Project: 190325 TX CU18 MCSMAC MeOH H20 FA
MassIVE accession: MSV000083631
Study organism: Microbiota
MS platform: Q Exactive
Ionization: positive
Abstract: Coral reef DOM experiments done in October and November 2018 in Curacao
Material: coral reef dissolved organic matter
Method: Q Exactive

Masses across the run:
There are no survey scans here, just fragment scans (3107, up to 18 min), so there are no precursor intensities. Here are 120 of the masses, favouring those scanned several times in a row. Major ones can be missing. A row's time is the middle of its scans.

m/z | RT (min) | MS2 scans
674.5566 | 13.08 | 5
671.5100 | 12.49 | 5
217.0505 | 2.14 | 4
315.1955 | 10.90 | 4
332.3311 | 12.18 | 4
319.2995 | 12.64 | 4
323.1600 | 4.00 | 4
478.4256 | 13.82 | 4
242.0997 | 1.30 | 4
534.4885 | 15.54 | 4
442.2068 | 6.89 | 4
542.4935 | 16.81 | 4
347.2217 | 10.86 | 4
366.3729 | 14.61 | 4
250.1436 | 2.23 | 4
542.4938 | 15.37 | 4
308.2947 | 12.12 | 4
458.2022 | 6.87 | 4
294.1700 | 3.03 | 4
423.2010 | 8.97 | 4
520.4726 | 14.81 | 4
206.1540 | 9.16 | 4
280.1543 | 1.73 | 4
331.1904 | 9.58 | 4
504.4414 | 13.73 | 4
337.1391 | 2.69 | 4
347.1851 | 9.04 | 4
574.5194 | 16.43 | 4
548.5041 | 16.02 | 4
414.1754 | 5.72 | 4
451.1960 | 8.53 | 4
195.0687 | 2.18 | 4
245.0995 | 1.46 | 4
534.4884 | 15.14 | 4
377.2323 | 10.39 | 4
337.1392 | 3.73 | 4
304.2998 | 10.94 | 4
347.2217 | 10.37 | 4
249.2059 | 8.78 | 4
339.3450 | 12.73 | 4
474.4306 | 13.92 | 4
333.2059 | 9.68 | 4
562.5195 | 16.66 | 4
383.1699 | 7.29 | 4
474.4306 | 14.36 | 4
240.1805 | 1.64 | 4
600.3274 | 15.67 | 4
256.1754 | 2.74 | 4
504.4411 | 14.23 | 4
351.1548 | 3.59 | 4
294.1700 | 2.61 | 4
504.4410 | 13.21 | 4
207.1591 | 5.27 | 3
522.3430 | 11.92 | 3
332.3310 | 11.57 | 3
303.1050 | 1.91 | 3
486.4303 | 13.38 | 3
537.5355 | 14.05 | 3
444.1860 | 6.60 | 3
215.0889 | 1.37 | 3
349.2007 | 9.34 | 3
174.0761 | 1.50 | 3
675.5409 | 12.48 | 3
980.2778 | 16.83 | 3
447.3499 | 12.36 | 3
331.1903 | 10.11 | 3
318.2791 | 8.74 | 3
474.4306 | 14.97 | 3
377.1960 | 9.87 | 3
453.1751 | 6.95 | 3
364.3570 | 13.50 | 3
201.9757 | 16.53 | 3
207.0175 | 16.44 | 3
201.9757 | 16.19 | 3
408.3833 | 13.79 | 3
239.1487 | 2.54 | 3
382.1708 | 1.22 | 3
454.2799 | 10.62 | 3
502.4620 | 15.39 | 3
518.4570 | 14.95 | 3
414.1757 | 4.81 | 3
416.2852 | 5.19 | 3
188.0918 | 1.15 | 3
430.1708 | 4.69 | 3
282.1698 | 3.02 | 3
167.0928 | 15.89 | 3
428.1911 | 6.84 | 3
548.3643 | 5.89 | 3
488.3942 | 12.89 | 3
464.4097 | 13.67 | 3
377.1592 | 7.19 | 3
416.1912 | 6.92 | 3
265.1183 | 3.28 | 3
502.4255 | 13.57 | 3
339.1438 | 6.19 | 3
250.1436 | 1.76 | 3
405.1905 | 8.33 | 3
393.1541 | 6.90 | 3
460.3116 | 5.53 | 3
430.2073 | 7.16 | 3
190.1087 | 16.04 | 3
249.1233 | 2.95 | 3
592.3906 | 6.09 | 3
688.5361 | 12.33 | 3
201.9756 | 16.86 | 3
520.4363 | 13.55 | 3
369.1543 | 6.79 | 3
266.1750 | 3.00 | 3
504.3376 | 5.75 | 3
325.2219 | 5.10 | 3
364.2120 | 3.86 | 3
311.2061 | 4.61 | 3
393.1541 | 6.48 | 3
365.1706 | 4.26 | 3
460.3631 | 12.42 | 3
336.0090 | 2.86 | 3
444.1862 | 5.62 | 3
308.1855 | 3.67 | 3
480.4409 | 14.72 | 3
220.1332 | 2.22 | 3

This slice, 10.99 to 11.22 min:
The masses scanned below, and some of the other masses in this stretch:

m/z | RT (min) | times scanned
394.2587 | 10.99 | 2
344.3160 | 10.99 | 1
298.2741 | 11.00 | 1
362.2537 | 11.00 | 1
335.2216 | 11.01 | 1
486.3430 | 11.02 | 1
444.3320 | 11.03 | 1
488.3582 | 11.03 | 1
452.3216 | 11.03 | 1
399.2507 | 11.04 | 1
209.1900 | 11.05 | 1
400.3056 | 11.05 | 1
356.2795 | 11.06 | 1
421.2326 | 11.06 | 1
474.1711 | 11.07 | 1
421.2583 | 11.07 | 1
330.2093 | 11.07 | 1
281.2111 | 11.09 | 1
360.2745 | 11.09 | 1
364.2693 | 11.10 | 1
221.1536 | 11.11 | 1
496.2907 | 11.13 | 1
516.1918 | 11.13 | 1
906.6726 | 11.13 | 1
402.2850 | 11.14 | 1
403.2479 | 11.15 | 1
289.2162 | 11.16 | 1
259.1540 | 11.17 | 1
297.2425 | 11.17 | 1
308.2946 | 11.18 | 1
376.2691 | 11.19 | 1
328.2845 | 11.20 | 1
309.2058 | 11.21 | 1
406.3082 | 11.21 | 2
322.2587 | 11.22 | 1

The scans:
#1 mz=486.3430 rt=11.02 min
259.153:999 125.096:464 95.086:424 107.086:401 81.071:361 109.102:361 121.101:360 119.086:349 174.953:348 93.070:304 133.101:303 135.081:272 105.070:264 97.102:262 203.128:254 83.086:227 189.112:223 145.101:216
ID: Ranked ion formulas (unconfirmed): C27H52NO2S2+ 0.52. If right, neutral C27H51NO2S2, [M+H]+. Under C27H52NO2S2+: fragment formulas: 259.153 C17H23S+, 145.101 C11H13+, 135.081 C9H11O+, 133.101 C10H13+, 125.096 C8H13O+, 121.101 C9H13+, 119.086 C9H11+, 109.102 C8H13+, 107.086 C8H11+, 105.070 C8H9+, 97.102 C7H13+, 95.086 C7H11+, 93.070 C7H9+, 83.086 C6H11+, 81.071 C6H9+. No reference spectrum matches.

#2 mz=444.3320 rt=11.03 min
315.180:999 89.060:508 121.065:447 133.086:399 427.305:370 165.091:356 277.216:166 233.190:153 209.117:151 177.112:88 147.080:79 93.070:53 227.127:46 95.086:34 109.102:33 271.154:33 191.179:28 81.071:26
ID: Likely CC(C)(C)CC(C)(C)c1ccc(OCCOCCOCCOCCOCCO)cc1 (C24H42O6, [M+NH4]+). Class: Benzene and substituted derivatives.
Annotated peaks:
m/z 93.070 C7H9+
m/z 121.065 C8H9O+
m/z 147.080 C10H11O+
m/z 165.091 C10H13O2+
m/z 209.117 C12H17O3+
m/z 233.190 C16H25O+ (*CCOc1ccc(C(C)(C)CC(C)(C)C)cc1)
m/z 315.180 C16H27O6+ (*c1ccc(OCCOCCOCCOCCOCCO)cc1)
m/z 427.305 C24H43O6+
Candidates for C24H42O6 [M+NH4]+, with the chance of each:
CC(C)(C)CC(C)(C)c1ccc(OCCOCCOCCOCCOCCO)cc1 (76%)
none of these (24%)

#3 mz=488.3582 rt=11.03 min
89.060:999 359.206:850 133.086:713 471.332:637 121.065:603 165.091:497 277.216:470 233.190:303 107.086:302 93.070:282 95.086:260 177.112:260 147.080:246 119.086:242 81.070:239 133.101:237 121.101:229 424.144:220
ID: Ion formula probably C26H50NO7+.
Annotated peaks:
m/z 81.070 C6H9+
m/z 93.070 C7H9+
m/z 95.086 C7H11+
m/z 107.086 C8H11+
m/z 119.086 C9H11+
m/z 121.065 C8H9O+
m/z 121.101 C9H13+
m/z 133.101 C10H13+
m/z 147.080 C10H11O+
m/z 165.091 C10H13O2+
m/z 233.190 C16H25O+
m/z 359.206 C18H31O7+
m/z 471.332 C26H47O7+

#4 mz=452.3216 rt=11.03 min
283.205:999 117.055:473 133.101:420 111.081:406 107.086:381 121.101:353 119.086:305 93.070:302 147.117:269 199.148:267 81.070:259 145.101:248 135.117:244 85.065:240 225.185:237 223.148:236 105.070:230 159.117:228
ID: By mass alone: 159.117 C12H15+, 147.117 C11H15+, 145.101 C11H13+, 135.117 C10H15+, 133.101 C10H13+, 121.101 C9H13+, 119.086 C9H11+, 117.055 C5H9O3+, 111.081 C7H11O+, 107.086 C8H11+, 105.070 C8H9+, 93.070 C7H9+, 85.065 C5H9O+, 81.070 C6H9+. No formula scored well. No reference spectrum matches.

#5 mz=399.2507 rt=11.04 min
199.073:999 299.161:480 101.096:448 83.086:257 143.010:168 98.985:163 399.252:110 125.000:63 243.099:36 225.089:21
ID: [M+H]+ of Tri(butoxyethyl)phosphate (C18H39O7P); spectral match. CCCCOCCOP(=O)(OCCOCCCC)OCCOCCCC. (Organic acids and derivatives > Organic phosphoric acids and derivatives).
Annotated peaks:
m/z 83.086 C6H11+
m/z 98.985 H4O4P+
m/z 101.096 C6H13O+ (*CCOCCCC)
m/z 125.000 C2H6O4P+
m/z 143.010 C2H8O5P+
m/z 199.073 C6H16O5P+
m/z 225.089 C8H18O5P+
m/z 243.099 C8H20O6P+
m/z 399.252 C18H40O7P+ precursor

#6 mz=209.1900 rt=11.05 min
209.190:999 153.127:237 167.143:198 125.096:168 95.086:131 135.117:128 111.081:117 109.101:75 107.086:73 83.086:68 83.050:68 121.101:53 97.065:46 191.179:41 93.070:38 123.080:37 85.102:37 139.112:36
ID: The ion is C14H25O+.
Annotated peaks:
m/z 83.050 C5H7O+
m/z 83.086 C6H11+
m/z 85.102 C6H13+
m/z 93.070 C7H9+
m/z 95.086 C7H11+
m/z 97.065 C6H9O+
m/z 107.086 C8H11+
m/z 109.101 C8H13+
m/z 111.081 C7H11O+
m/z 121.101 C9H13+
m/z 123.080 C8H11O+
m/z 125.096 C8H13O+
m/z 135.117 C10H15+
m/z 139.112 C9H15O+
m/z 153.127 C10H17O+
m/z 167.143 C11H19O+
m/z 191.179 C14H23+
m/z 209.190 C14H25O+ precursor

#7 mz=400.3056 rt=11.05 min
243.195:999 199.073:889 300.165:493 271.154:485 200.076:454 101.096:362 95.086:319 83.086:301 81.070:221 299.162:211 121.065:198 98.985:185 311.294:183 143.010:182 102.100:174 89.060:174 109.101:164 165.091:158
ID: Tentatively Triton X-45(n=4), CC(C)(C)CC(C)(C)c1ccc(OCCOCCOCCOCCO)cc1 or a related isomer (C22H38O5, [M+NH4]+). Class: Benzene and substituted derivatives.
Annotated peaks:
m/z 81.070 C6H9+
m/z 83.086 C6H11+
m/z 95.086 C7H11+
m/z 101.096 C6H13O+
m/z 109.101 C8H13+
m/z 121.065 C8H9O+
m/z 165.091 C10H13O2+
m/z 243.195 C14H27O3+
m/z 271.154 C14H23O5+
m/z 311.294 C20H39O2+
Candidates for C22H38O5 [M+NH4]+, with the chance of each:
Triton X-45(n=4), CC(C)(C)CC(C)(C)c1ccc(OCCOCCOCCOCCO)cc1 (44%)
none of these (56%)

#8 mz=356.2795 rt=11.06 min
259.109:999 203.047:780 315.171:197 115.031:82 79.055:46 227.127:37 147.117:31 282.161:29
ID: Ion C20H38NO4+, likely [M+NH4]+ of C20H34O4; structure open. Much of the strong signal is not assigned to this ion.

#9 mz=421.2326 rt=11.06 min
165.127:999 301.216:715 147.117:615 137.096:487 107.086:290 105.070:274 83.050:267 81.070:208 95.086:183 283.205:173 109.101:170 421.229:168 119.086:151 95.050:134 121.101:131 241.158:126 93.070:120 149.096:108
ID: Appears at about the same time as scan 5, and the two masses fit one molecule, C18H39O7P, as [M+H]+ there and [M+Na]+ here. Likely Tri(butoxyethyl)phosphate, CCCCOCCOP(=O)(OCCOCCCC)OCCOCCCC (C18H39O7P, [M+Na]+). Class: Organic phosphoric acids and derivatives. Another ion of the same compound would help confirm this.
Annotated peaks:
m/z 81.070 C6H9+
m/z 83.050 C5H7O+
m/z 93.070 C7H9+
m/z 95.050 C6H7O+
m/z 95.086 C7H11+
m/z 105.070 C8H9+
m/z 107.086 C8H11+
m/z 109.101 C8H13+
m/z 119.086 C9H11+
m/z 121.101 C9H13+
m/z 137.096 C9H13O+
m/z 147.117 C11H15+
m/z 149.096 C10H13O+
m/z 165.127 C11H17O+
m/z 421.229 C18H39NaO7P+ precursor

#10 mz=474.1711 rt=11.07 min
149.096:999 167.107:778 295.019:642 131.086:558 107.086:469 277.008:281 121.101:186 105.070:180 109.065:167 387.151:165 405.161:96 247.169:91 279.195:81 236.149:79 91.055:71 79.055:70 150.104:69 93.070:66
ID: By mass alone: 149.096 C10H13O+, 131.086 C10H11+, 121.101 C9H13+, 109.065 C7H9O+, 107.086 C8H11+, 105.070 C8H9+, 93.070 C7H9+, 91.055 C7H7+, 79.055 C6H7+. No formula scored well. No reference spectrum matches.

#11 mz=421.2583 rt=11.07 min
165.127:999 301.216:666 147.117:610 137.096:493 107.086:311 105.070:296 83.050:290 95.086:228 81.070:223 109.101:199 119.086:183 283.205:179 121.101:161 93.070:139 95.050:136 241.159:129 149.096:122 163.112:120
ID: Ion C24H37O6+, likely [M+H]+ of C24H36O6; structure open.
Annotated peaks:
m/z 81.070 C6H9+
m/z 83.050 C5H7O+
m/z 93.070 C7H9+
m/z 95.050 C6H7O+
m/z 95.086 C7H11+
m/z 105.070 C8H9+
m/z 107.086 C8H11+
m/z 109.101 C8H13+
m/z 119.086 C9H11+
m/z 121.101 C9H13+
m/z 137.096 C9H13O+
m/z 147.117 C11H15+
m/z 149.096 C10H13O+
m/z 163.112 C11H15O+
m/z 165.127 C11H17O+
m/z 241.159 C17H21O+
m/z 283.205 C20H27O+

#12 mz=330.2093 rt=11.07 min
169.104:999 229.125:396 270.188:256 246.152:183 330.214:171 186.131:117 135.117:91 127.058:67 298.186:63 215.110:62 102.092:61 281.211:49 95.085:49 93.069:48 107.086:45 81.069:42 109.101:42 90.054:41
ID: Ion C17H32NO3S+, likely [M+H]+ of C17H31NO3S; structure open.
Annotated peaks:
m/z 81.069 C6H9+
m/z 90.054 C3H8NO2+
m/z 93.069 C7H9+
m/z 95.085 C7H11+
m/z 102.092 C5H12NO+
m/z 107.086 C8H11+
m/z 109.101 C8H13+
m/z 127.058 C7H11S+
m/z 135.117 C10H15+
m/z 169.104 C10H17S+
m/z 186.131 C10H20NS+
m/z 215.110 C11H19O2S+
m/z 229.125 C12H21O2S+
m/z 246.152 C12H24NO2S+
m/z 270.188 C15H28NOS+
m/z 281.211 C17H29O3+
m/z 330.214 C17H32NO3S+ precursor

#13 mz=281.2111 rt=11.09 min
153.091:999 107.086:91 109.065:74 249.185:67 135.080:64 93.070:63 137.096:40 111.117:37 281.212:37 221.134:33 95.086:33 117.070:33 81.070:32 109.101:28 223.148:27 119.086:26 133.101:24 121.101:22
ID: Ion C17H29O3+, likely [M+H]+ of C17H28O3; structure open.
Annotated peaks:
m/z 93.070 C7H9+
m/z 107.086 C8H11+
m/z 109.065 C7H9O+
m/z 135.080 C9H11O+
m/z 153.091 C9H13O2+
m/z 249.185 C16H25O2+
m/z 281.212 C17H29O3+ precursor

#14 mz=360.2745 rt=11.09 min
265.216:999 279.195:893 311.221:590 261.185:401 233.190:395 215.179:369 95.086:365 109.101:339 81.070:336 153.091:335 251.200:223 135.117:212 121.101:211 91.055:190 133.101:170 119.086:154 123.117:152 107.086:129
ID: Ion C19H38NO5+, likely [M+NH4]+ of C19H34O5; structure open.
Annotated peaks:
m/z 81.070 C6H9+
m/z 91.055 C7H7+
m/z 95.086 C7H11+
m/z 107.086 C8H11+
m/z 109.101 C8H13+
m/z 119.086 C9H11+
m/z 121.101 C9H13+
m/z 123.117 C9H15+
m/z 133.101 C10H13+
m/z 135.117 C10H15+
m/z 153.091 C9H13O2+
m/z 215.179 C16H23+
m/z 233.190 C16H25O+
m/z 251.200 C16H27O2+
m/z 261.185 C17H25O2+
m/z 265.216 C17H29O2+
m/z 279.195 C17H27O3+

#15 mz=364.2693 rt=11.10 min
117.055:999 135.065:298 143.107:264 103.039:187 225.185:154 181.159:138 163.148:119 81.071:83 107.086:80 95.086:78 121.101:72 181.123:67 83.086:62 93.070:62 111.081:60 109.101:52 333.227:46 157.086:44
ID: Ion C18H38NO6+, likely [M+NH4]+ of C18H34O6; structure open.
Annotated peaks:
m/z 81.071 C6H9+
m/z 83.086 C6H11+
m/z 93.070 C7H9+
m/z 95.086 C7H11+
m/z 103.039 C4H7O3+
m/z 107.086 C8H11+
m/z 109.101 C8H13+
m/z 111.081 C7H11O+
m/z 117.055 C5H9O3+
m/z 121.101 C9H13+
m/z 135.065 C5H11O4+
m/z 143.107 C8H15O2+
m/z 157.086 C8H13O3+
m/z 163.148 C12H19+
m/z 181.123 C11H17O2+
m/z 181.159 C12H21O+

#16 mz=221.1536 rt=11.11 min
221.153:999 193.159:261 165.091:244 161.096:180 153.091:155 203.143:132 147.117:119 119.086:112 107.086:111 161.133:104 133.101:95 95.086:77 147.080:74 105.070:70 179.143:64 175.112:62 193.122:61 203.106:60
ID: Ion C14H21O2+, likely [M+H]+ of C14H20O2; structure open.
Annotated peaks:
m/z 95.086 C7H11+
m/z 105.070 C8H9+
m/z 107.086 C8H11+
m/z 119.086 C9H11+
m/z 133.101 C10H13+
m/z 147.080 C10H11O+
m/z 147.117 C11H15+
m/z 153.091 C9H13O2+
m/z 161.096 C11H13O+
m/z 161.133 C12H17+
m/z 165.091 C10H13O2+
m/z 175.112 C12H15O+
m/z 179.143 C12H19O+
m/z 193.122 C12H17O2+
m/z 193.159 C13H21O+
m/z 203.143 C14H19O+
m/z 221.153 C14H21O2+ precursor

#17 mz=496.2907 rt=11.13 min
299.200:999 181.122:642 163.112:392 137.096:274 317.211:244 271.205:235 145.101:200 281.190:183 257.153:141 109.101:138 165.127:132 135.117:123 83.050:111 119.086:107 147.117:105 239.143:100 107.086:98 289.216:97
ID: Ion C26H42NO8+, likely [M+NH4]+ of C26H38O8; structure open. Class: Prenol lipids.
Annotated peaks:
m/z 83.050 C5H7O+
m/z 107.086 C8H11+
m/z 109.101 C8H13+
m/z 119.086 C9H11+
m/z 135.117 C10H15+
m/z 137.096 C9H13O+
m/z 145.101 C11H13+
m/z 147.117 C11H15+
m/z 163.112 C11H15O+
m/z 165.127 C11H17O+
m/z 181.122 C11H17O2+
m/z 239.143 C17H19O+
m/z 257.153 C17H21O2+
m/z 271.205 C19H27O+
m/z 299.200 C20H27O2+

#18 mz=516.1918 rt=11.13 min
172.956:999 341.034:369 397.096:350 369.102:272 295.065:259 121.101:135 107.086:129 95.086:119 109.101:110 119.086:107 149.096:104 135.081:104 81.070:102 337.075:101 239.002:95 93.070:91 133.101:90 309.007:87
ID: Ion formula probably C25H36Cl2NO6+.
Annotated peaks:
m/z 81.070 C6H9+
m/z 93.070 C7H9+
m/z 95.086 C7H11+
m/z 107.086 C8H11+
m/z 109.101 C8H13+
m/z 119.086 C9H11+
m/z 121.101 C9H13+
m/z 133.101 C10H13+
m/z 135.081 C9H11O+
m/z 149.096 C10H13O+
m/z 172.956 C7H3Cl2O+
m/z 239.002 C12H9Cl2O+
m/z 369.102 C19H23Cl2O3+
m/z 397.096 C20H23Cl2O4+

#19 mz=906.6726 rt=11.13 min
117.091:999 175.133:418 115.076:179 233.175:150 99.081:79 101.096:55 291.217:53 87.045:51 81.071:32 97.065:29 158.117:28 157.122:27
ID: Likely CC(O)COC(C)COC(C)COC(C)COC(C)COC(C)COC(C)COC(C)COC(C)COC(C)COC(C)COC(C)COC(C)COC(C)COC(C)CO (C45H92O16, [M+NH4]+). Class: Organooxygen compounds.
Annotated peaks:
m/z 87.045 C4H7O2+
m/z 99.081 C6H11O+
m/z 101.096 C6H13O+
m/z 115.076 C6H11O2+
m/z 117.091 C6H13O2+
m/z 175.133 C9H19O3+
m/z 233.175 C12H25O4+
m/z 291.217 C15H31O5+
Candidates for C45H92O16 [M+NH4]+, with the chance of each:
CC(O)COC(C)COC(C)COC(C)COC(C)COC(C)COC(C)COC(C)COC(C)COC(C)COC(C)COC(C)COC(C)COC(C)COC(C)CO (77%)
none of these (23%)

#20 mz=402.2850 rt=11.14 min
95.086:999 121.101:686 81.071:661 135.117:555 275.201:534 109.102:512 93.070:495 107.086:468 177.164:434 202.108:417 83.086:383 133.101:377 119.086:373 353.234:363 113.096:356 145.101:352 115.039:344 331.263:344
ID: Ion formula probably C21H40NO6+.
Annotated peaks:
m/z 81.071 C6H9+
m/z 83.086 C6H11+
m/z 93.070 C7H9+
m/z 95.086 C7H11+
m/z 107.086 C8H11+
m/z 109.102 C8H13+
m/z 113.096 C7H13O+
m/z 115.039 C5H7O3+
m/z 119.086 C9H11+
m/z 121.101 C9H13+
m/z 133.101 C10H13+
m/z 135.117 C10H15+
m/z 145.101 C11H13+
m/z 177.164 C13H21+
m/z 202.108 C9H16NO4+
m/z 275.201 C18H27O2+

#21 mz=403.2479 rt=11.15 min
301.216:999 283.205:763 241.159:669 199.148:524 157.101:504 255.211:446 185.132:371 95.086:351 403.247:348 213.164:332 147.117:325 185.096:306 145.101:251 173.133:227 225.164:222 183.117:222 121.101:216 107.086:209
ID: The ion is C24H35O5+.
Annotated peaks:
m/z 95.086 C7H11+
m/z 107.086 C8H11+
m/z 121.101 C9H13+
m/z 145.101 C11H13+
m/z 147.117 C11H15+
m/z 157.101 C12H13+
m/z 173.133 C13H17+
m/z 183.117 C14H15+
m/z 185.096 C13H13O+
m/z 185.132 C14H17+
m/z 199.148 C15H19+
m/z 213.164 C16H21+
m/z 225.164 C17H21+
m/z 241.159 C17H21O+
m/z 255.211 C19H27+
m/z 403.247 C24H35O5+ precursor

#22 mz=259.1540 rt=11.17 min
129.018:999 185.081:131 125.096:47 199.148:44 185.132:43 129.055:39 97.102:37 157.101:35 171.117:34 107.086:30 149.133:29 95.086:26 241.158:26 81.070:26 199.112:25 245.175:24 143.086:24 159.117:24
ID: Ion C13H23O5+, likely [M+H]+ of C13H22O5; structure open.
Annotated peaks:
m/z 125.096 C8H13O+
m/z 129.018 C5H5O4+
m/z 185.081 C9H13O4+
Candidates for C13H22O5 [M+H]+, with the chance of each:
dibutyl 2-acetylpropanedioate, CCCCOC(=O)C(C(C)=O)C(=O)OCCCC (13%)
dibutyl 3-oxopentanedioate, CCCCOC(=O)CC(=O)CC(=O)OCCCC (4%)
none of these (83%)

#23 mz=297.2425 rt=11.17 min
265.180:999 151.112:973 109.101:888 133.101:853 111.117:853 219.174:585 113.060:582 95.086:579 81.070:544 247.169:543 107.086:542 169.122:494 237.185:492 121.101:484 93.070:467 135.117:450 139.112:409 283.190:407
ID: Ion formula probably C18H33O3+.
Annotated peaks:
m/z 81.070 C6H9+
m/z 93.070 C7H9+
m/z 95.086 C7H11+
m/z 107.086 C8H11+
m/z 109.101 C8H13+
m/z 111.117 C8H15+
m/z 113.060 C6H9O2+
m/z 121.101 C9H13+
m/z 133.101 C10H13+
m/z 135.117 C10H15+
m/z 139.112 C9H15O+
m/z 151.112 C10H15O+
m/z 169.122 C10H17O2+
m/z 219.174 C15H23O+
m/z 237.185 C15H25O2+
Candidates for C18H32O3 [M+H]+, with the chance of each:
CC(C=CCC(C)CCCC(C)(C)O)=CC(=O)OC(C)C (4%)
CCOC(=O)C=C(C)C=CCC(C)CCC(OC)C(C)C (3%)
none of these (93%)

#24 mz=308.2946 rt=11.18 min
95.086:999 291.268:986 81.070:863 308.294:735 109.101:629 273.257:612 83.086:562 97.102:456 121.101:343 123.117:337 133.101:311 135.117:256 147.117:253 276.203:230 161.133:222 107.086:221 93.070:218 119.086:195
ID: Ion C20H38NO+, likely [M+H]+ of C20H37NO; structure open.
Annotated peaks:
m/z 81.070 C6H9+
m/z 83.086 C6H11+
m/z 93.070 C7H9+
m/z 95.086 C7H11+
m/z 97.102 C7H13+
m/z 107.086 C8H11+
m/z 109.101 C8H13+
m/z 119.086 C9H11+
m/z 121.101 C9H13+
m/z 123.117 C9H15+
m/z 133.101 C10H13+
m/z 135.117 C10H15+
m/z 147.117 C11H15+
m/z 161.133 C12H17+
m/z 273.257 C20H33+
m/z 308.294 C20H38NO+ precursor

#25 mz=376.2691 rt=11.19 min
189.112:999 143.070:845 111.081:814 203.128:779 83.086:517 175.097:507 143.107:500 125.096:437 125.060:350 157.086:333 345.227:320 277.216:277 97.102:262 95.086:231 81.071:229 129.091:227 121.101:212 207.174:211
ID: Ion C19H38NO6+, likely [M+NH4]+ of C19H34O6; structure open. Class: Fatty Acyls.
Annotated peaks:
m/z 81.071 C6H9+
m/z 83.086 C6H11+
m/z 95.086 C7H11+
m/z 97.102 C7H13+
m/z 111.081 C7H11O+
m/z 121.101 C9H13+
m/z 125.060 C7H9O2+
m/z 125.096 C8H13O+
m/z 129.091 C7H13O2+
m/z 143.070 C7H11O3+
m/z 143.107 C8H15O2+
m/z 157.086 C8H13O3+
m/z 175.097 C8H15O4+
m/z 189.112 C9H17O4+
m/z 203.128 C10H19O4+
m/z 277.216 C18H29O2+
m/z 345.227 C18H33O6+

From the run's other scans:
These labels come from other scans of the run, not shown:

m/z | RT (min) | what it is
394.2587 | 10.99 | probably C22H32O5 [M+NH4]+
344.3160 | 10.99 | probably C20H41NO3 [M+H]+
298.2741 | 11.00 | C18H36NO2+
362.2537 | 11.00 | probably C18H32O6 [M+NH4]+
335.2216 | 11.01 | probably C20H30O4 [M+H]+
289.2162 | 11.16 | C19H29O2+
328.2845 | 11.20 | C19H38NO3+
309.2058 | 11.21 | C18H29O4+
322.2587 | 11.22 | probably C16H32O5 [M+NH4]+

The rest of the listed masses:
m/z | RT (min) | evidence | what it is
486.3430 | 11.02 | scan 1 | unassigned
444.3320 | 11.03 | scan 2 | likely CC(C)(C)CC(C)(C)c1ccc(OCCOCCOCCOCCOCCO)cc1, C24H42O6 [M+NH4]+, usually a lab contaminant
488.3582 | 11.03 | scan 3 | tentatively C26H50NO7+
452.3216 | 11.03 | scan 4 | unassigned
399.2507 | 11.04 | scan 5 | putatively Tri(butoxyethyl)phosphate, C18H39O7P [M+H]+, usually a lab contaminant
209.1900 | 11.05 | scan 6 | C14H25O+
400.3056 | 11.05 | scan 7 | tentatively Triton X-45(n=4) or an isomer, C22H38O5 [M+NH4]+, usually a lab contaminant
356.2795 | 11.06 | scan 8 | probably C20H34O4 [M+NH4]+ (the spectrum may be mixed)
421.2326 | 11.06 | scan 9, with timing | probably [M+Na]+ of the molecule that gives 399.2507 (putatively Tri(butoxyethyl)phosphate), usually a lab contaminant
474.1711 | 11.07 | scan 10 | unassigned
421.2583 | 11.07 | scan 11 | probably C24H36O6 [M+H]+
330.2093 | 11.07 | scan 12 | probably C17H31NO3S [M+H]+
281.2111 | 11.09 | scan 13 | probably C17H28O3 [M+H]+
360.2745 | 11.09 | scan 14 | probably C19H34O5 [M+NH4]+
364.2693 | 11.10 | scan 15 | probably C18H34O6 [M+NH4]+
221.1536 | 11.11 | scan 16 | probably C14H20O2 [M+H]+
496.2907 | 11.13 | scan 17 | probably C26H38O8 [M+NH4]+
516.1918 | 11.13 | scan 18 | tentatively C25H36Cl2NO6+
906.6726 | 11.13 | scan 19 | likely CC(O)COC(C)COC(C)COC(C)COC(C)COC(C)COC(C)COC(C)COC(C)COC(C)COC(C)COC(C)COC(C)COC(C)COC(C)CO, C45H92O16 [M+NH4]+, usually a lab contaminant
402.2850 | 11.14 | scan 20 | tentatively C21H40NO6+
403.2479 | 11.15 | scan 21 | C24H35O5+
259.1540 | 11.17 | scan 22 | probably C13H22O5 [M+H]+
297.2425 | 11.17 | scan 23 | tentatively C18H33O3+
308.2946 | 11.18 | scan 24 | probably C20H37NO [M+H]+
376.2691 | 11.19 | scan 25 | probably C19H34O6 [M+NH4]+
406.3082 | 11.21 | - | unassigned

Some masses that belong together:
- At 11.04 min, 2 masses probably come from one molecule, putatively Tri(butoxyethyl)phosphate (C18H39O7P), usually a lab contaminant: 399.2507 [M+H]+ and 421.2326 [M+Na]+.